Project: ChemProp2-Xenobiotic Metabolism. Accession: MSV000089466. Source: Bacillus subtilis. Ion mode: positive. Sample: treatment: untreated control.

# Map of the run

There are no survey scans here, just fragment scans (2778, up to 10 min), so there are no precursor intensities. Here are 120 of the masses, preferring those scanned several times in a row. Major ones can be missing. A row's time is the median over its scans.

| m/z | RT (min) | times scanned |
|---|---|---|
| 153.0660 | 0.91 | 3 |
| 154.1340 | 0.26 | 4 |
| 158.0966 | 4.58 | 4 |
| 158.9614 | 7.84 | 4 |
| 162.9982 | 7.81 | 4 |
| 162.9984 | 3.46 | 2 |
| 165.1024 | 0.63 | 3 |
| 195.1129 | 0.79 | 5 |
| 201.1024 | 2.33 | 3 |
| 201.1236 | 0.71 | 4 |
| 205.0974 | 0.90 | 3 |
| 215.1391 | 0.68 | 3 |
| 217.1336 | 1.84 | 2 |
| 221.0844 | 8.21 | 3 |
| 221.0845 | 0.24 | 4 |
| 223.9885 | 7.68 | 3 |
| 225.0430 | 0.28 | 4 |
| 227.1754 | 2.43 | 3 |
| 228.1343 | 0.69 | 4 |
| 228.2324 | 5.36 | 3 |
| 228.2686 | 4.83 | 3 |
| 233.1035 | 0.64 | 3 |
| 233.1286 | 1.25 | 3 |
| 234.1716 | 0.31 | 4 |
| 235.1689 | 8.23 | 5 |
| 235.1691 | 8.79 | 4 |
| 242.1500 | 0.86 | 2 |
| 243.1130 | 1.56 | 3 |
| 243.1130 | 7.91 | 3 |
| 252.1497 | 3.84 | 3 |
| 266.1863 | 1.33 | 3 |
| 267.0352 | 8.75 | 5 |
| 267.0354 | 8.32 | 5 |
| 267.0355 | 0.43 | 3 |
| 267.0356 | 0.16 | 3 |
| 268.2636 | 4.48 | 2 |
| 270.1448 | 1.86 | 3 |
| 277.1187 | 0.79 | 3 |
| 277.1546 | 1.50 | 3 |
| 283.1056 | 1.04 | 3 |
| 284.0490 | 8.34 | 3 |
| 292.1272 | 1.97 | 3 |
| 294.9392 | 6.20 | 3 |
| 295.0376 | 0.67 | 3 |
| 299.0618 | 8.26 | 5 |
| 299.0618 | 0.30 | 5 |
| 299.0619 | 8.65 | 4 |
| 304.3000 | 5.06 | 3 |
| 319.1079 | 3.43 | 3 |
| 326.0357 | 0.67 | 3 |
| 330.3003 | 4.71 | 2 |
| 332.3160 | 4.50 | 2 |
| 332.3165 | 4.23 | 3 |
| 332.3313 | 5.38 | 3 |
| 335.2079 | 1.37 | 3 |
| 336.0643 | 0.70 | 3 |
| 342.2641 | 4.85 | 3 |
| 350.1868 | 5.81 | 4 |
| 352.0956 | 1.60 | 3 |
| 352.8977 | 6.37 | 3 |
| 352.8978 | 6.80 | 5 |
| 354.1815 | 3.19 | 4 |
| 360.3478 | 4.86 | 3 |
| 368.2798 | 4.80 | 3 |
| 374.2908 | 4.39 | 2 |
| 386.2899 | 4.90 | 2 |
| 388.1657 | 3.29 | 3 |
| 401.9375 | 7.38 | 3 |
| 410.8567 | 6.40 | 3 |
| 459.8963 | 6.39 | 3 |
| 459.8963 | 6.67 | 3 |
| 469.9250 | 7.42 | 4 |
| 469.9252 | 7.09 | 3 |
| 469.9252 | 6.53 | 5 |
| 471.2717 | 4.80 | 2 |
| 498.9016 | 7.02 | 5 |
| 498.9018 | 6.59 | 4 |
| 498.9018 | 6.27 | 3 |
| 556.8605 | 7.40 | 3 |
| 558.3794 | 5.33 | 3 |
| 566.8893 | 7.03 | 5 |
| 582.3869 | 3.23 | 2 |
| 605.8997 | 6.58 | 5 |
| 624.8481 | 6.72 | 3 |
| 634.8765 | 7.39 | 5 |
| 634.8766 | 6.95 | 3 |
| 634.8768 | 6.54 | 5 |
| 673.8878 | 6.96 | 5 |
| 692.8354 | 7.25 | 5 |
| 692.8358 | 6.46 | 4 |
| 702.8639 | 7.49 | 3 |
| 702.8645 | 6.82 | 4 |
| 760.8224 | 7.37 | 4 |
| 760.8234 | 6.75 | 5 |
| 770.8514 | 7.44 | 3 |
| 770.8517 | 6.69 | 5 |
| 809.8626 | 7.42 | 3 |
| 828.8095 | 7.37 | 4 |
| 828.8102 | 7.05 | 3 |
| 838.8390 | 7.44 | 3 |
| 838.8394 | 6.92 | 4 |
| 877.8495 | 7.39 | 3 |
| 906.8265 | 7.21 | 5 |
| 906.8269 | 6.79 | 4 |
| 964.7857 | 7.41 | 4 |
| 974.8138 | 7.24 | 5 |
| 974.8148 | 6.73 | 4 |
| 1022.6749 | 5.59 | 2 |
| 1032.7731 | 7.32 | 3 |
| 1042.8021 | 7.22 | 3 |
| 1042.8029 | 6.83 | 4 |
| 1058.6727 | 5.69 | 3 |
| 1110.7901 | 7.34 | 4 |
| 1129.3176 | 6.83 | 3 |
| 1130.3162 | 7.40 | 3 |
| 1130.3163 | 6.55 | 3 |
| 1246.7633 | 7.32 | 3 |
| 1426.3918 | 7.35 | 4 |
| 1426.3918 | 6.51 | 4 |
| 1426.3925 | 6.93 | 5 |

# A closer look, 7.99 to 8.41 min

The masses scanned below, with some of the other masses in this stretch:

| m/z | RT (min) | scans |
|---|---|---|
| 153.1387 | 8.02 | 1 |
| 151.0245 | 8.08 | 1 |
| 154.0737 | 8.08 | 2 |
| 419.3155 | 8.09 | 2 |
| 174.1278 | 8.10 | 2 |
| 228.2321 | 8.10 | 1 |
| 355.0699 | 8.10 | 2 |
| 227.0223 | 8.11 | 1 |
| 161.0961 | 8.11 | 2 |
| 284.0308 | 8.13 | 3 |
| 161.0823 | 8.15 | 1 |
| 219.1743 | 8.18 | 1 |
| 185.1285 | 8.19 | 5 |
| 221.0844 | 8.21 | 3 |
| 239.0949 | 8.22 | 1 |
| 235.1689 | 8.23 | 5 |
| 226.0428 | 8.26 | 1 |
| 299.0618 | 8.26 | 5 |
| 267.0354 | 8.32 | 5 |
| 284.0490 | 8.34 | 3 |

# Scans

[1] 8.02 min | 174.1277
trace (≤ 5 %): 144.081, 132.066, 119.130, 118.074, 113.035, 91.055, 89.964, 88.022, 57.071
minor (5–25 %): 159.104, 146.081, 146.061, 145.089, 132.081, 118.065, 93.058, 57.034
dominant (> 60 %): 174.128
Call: [M+H]+ of C12H15N; probably 2,2,4-Trimethyl-1,2-dihydroquinoline, CC1=CC(C)(C)Nc2ccccc21 or a near isomer.
Peak assignments:
- 174.128 = C12H16N+ (precursor)
- 159.104 = C11H13N+•
- 145.089 = C10H11N+•
- 144.081 = C10H10N+ loss of C2H6
- 132.081 = C9H10N+ loss of C3H6
- 118.065 = C8H8N+ loss of C4H8
- 93.058 = C6H7N+•
- 91.055 = C7H7+ loss of C5H9N
- 57.071 = C4H9+ loss of C8H7N
Candidates for C12H15N [M+H]+, with the chance of each:
- 2,2,4-Trimethyl-1,2-dihydroquinoline, CC1=CC(C)(C)Nc2ccccc21, p=37%
- other, p=63%

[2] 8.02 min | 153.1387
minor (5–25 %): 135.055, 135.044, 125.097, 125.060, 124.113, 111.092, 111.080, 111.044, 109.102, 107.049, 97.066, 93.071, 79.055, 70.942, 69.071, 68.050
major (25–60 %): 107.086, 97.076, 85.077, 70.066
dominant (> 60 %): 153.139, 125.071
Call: Tentative composition C9H17N2+.
Peak assignments:
- 153.139 = C9H17N2+ (precursor)
- 124.113 = C8H14N+ loss of CH3N
- 111.092 = C6H11N2+ loss of C3H6
- 109.102 = C8H13+ loss of CH4N2
- 107.086 = C8H11+ loss of CH6N2
- 97.076 = C5H9N2+ loss of C4H8
- 93.071 = C7H9+ loss of C2H8N2
- 85.077 = C4H9N2+ loss of C5H8
- 79.055 = C6H7+ loss of C3H10N2
- 70.066 = C4H8N+ loss of C5H9N
- 69.071 = C5H9+ loss of C4H8N2
- 68.050 = C4H6N+ loss of C5H11N

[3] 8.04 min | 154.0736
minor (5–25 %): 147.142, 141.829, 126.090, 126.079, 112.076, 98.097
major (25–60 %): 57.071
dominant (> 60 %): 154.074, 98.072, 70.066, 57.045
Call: Fragments with one fitting formula: 112.076 C6H10NO+, 98.072 C4H8N3+.

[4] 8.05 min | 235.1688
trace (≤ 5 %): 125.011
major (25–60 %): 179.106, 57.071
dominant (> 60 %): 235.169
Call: Ion C15H23O2+, likely [M+H]+ of C15H22O2; structure open.
Peak assignments:
- 235.169 = C15H23O2+ (precursor)
- 179.106 = C11H15O2+ loss of C4H8
- 57.071 = C4H9+ loss of C11H14O2
Candidates for C15H22O2 [M+H]+, with the chance of each:
- 3,5-Ditert-butyl-4-hydroxybenzaldehyde, CC(C)(C)c1cc(C=O)cc(C(C)(C)C)c1O, p=41%
- 3,5-Di-tert-butylsalicylaldehyde, CC(C)(C)c1cc(C=O)c(O)c(C(C)(C)C)c1, p=5%
- other, p=54%

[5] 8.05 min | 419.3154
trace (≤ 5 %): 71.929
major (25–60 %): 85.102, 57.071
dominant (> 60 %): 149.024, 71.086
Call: Ion C26H43O4+, likely [M+H]+ of C26H42O4; structure open. Class: Benzene and substituted derivatives.
Peak assignments:
- 149.024 = C8H5O3+
- 85.102 = C6H13+
- 71.086 = C5H11+
- 57.071 = C4H9+

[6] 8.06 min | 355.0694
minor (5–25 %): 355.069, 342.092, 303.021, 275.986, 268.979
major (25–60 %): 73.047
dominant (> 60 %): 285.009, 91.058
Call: Reads as siloxane background ion.

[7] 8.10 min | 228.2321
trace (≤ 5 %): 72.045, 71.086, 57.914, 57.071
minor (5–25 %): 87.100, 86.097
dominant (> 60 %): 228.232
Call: Tentative composition C14H30NO+.
Peak assignments:
- 228.232 = C14H30NO+ (precursor)
- 86.097 = C5H12N+ loss of C9H18O
- 72.045 = C3H6NO+ loss of C11H24
- 71.086 = C5H11+ loss of C9H19NO
- 57.071 = C4H9+ loss of C10H21NO

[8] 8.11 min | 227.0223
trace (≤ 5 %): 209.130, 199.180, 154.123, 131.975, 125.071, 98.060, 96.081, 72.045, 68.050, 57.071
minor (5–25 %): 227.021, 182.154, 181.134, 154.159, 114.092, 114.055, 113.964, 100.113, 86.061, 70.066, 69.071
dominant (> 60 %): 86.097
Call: Reads as inorganic or metal-containing ion. This scan alone may not settle the call.

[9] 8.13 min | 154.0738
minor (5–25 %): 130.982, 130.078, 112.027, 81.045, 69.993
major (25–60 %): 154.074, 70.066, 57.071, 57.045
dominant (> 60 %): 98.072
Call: Fragments with one fitting formula: 98.072 C4H8N3+, 81.045 C4H5N2+.

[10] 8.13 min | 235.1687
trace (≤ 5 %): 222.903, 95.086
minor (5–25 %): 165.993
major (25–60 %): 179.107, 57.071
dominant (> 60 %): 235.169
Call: [M+H]+ of C15H22O2; best candidate, uncertain: 3,5-Ditert-butyl-4-hydroxybenzaldehyde, CC(C)(C)c1cc(C=O)cc(C(C)(C)C)c1O.
Peak assignments:
- 235.169 = C15H23O2+ (precursor)
- 179.107 = C11H15O2+ loss of C4H8
- 95.086 = C7H11+ loss of C8H12O2
- 57.071 = C4H9+ loss of C11H14O2
Candidates for C15H22O2 [M+H]+, with the chance of each:
- 3,5-Ditert-butyl-4-hydroxybenzaldehyde, CC(C)(C)c1cc(C=O)cc(C(C)(C)C)c1O, p=58%
- 3,5-Di-tert-butylsalicylaldehyde, CC(C)(C)c1cc(C=O)c(O)c(C(C)(C)C)c1, p=6%
- other, p=36%

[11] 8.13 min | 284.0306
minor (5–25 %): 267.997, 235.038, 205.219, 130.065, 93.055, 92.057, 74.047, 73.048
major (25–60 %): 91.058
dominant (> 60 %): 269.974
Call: Reads as inorganic or metal-containing ion. This scan alone may not settle the call.

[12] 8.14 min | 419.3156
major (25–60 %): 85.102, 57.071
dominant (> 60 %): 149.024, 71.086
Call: Ion C26H43O4+, likely [M+H]+ of C26H42O4; structure open. Class: Benzene and substituted derivatives.
Peak assignments:
- 149.024 = C8H5O3+
- 85.102 = C6H13+
- 71.086 = C5H11+
- 57.071 = C4H9+

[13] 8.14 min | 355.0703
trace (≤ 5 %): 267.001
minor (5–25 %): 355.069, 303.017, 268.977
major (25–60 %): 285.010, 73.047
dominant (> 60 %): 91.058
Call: Reads as siloxane background ion.

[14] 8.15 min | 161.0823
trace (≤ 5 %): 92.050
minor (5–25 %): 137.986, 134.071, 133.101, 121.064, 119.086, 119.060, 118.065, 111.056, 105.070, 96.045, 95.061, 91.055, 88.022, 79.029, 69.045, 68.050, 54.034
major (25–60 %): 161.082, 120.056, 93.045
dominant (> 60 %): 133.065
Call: Composition C8H9N4+; not identified further.

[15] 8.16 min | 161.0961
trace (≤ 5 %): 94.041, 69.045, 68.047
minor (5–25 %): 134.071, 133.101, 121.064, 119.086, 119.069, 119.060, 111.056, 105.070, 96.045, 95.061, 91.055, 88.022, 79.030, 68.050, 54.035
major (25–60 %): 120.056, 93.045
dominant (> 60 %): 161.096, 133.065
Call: Tentative composition C11H13O+.

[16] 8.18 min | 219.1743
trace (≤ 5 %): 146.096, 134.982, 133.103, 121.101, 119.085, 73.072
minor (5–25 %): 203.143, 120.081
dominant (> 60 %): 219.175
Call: Fragments with one fitting formula: 146.096 C10H12N+, 119.085 C9H11+.

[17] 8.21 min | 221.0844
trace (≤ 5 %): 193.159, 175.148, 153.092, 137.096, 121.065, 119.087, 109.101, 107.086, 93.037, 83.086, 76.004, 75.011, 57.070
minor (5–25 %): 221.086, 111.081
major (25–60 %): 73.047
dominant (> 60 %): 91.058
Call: Reads as metal adduct ion. This scan alone may not settle the call.

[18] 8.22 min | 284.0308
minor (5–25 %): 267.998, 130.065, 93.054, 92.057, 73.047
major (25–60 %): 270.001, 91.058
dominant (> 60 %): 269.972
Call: Reads as inorganic or metal-containing ion. This scan alone may not settle the call.

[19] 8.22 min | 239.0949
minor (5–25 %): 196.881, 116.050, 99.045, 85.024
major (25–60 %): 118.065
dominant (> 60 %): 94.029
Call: Fragments with one fitting formula: 118.065 C8H8N+, 116.050 C8H6N+, 94.029 C5H4NO+. Tentative formulas, best first: C12H16ClN2O+, score 0.20.

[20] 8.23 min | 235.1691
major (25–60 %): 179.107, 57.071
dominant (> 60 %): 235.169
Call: [M+H]+ of C15H22O2; best candidate, uncertain: 3,5-Ditert-butyl-4-hydroxybenzaldehyde, CC(C)(C)c1cc(C=O)cc(C(C)(C)C)c1O.
Peak assignments:
- 235.169 = C15H23O2+ (precursor)
- 179.107 = C11H15O2+ loss of C4H8
- 57.071 = C4H9+ loss of C11H14O2
Candidates for C15H22O2 [M+H]+, with the chance of each:
- 3,5-Ditert-butyl-4-hydroxybenzaldehyde, CC(C)(C)c1cc(C=O)cc(C(C)(C)C)c1O, p=59%
- 3,5-Di-tert-butylsalicylaldehyde, CC(C)(C)c1cc(C=O)c(O)c(C(C)(C)C)c1, p=6%
- other, p=35%

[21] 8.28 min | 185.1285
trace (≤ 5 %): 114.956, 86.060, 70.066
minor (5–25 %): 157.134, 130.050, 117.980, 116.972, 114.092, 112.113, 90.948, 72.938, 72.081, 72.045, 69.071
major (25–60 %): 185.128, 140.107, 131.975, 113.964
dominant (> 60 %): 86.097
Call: Ion C9H17N2O2+, likely [M+H]+ of C9H16N2O2; structure open. Class: Carboxylic acids and derivatives.
Peak assignments:
- 185.128 = C9H17N2O2+ (precursor)
- 157.134 = C8H17N2O+ loss of CO
- 140.107 = C8H14NO+ loss of CH3NO
- 114.092 = C6H12NO+ loss of C3H5NO
- 112.113 = C7H14N+ loss of C2H3NO2
- 86.097 = C5H12N+ loss of C4H5NO2
- 86.060 = C4H8NO+ loss of C5H9NO
- 72.081 = C4H10N+ loss of C5H7NO2
- 72.045 = C3H6NO+ loss of C6H11NO
- 69.071 = C5H9+ loss of C4H8N2O2
Candidates for C9H16N2O2 [M+H]+, with the chance of each:
- 3-[(2S)-Butan-2-yl]-6-methylpiperazine-2,5-dione, CCC(C)C1NC(=O)C(C)NC1=O, p=7%
- 3-methyl-6-(2-methylpropyl)piperazine-2,5-dione, CC(C)CC1NC(=O)C(C)NC1=O, p=6%
- other, p=87%

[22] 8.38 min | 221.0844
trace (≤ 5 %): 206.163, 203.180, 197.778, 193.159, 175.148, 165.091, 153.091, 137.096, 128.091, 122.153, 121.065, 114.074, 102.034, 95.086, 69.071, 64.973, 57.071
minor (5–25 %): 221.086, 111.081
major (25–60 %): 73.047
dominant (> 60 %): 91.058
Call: Reads as metal adduct ion. This scan alone may not settle the call.

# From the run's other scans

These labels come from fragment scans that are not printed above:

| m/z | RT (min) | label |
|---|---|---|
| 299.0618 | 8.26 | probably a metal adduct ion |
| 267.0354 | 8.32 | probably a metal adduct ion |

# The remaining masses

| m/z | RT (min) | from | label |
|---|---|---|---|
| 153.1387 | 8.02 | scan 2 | tentatively C9H17N2+ |
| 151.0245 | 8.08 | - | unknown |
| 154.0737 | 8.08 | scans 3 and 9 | unknown |
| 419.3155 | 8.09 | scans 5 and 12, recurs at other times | probably C26H42O4 [M+H]+ (perhaps background, or a peak's tail) |
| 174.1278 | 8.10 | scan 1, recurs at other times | likely 2,2,4-Trimethyl-1,2-dihydroquinoline or an isomer, C12H15N [M+H]+, usually a lab contaminant (perhaps background, or a peak's tail) |
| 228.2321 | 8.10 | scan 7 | tentatively C14H30NO+ |
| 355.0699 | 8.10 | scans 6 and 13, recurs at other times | probably a siloxane background ion (perhaps background, or a peak's tail) |
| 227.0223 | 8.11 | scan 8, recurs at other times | probably an inorganic or metal-containing ion (perhaps background, or a peak's tail) |
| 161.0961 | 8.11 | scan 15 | tentatively C11H13O+ |
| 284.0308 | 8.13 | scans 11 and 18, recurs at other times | probably an inorganic or metal-containing ion (perhaps background, or a peak's tail) |
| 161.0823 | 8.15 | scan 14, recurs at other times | probably C8H9N4+ (perhaps background, or a peak's tail) |
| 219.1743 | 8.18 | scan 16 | unknown |
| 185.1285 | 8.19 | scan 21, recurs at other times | probably C9H16N2O2 [M+H]+ (perhaps background, or a peak's tail) |
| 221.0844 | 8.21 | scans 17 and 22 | probably a metal adduct ion |
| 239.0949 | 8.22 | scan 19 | unknown |
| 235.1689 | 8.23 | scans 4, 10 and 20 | tentatively 3,5-Ditert-butyl-4-hydroxybenzaldehyde, C15H22O2 [M+H]+, usually a lab contaminant |
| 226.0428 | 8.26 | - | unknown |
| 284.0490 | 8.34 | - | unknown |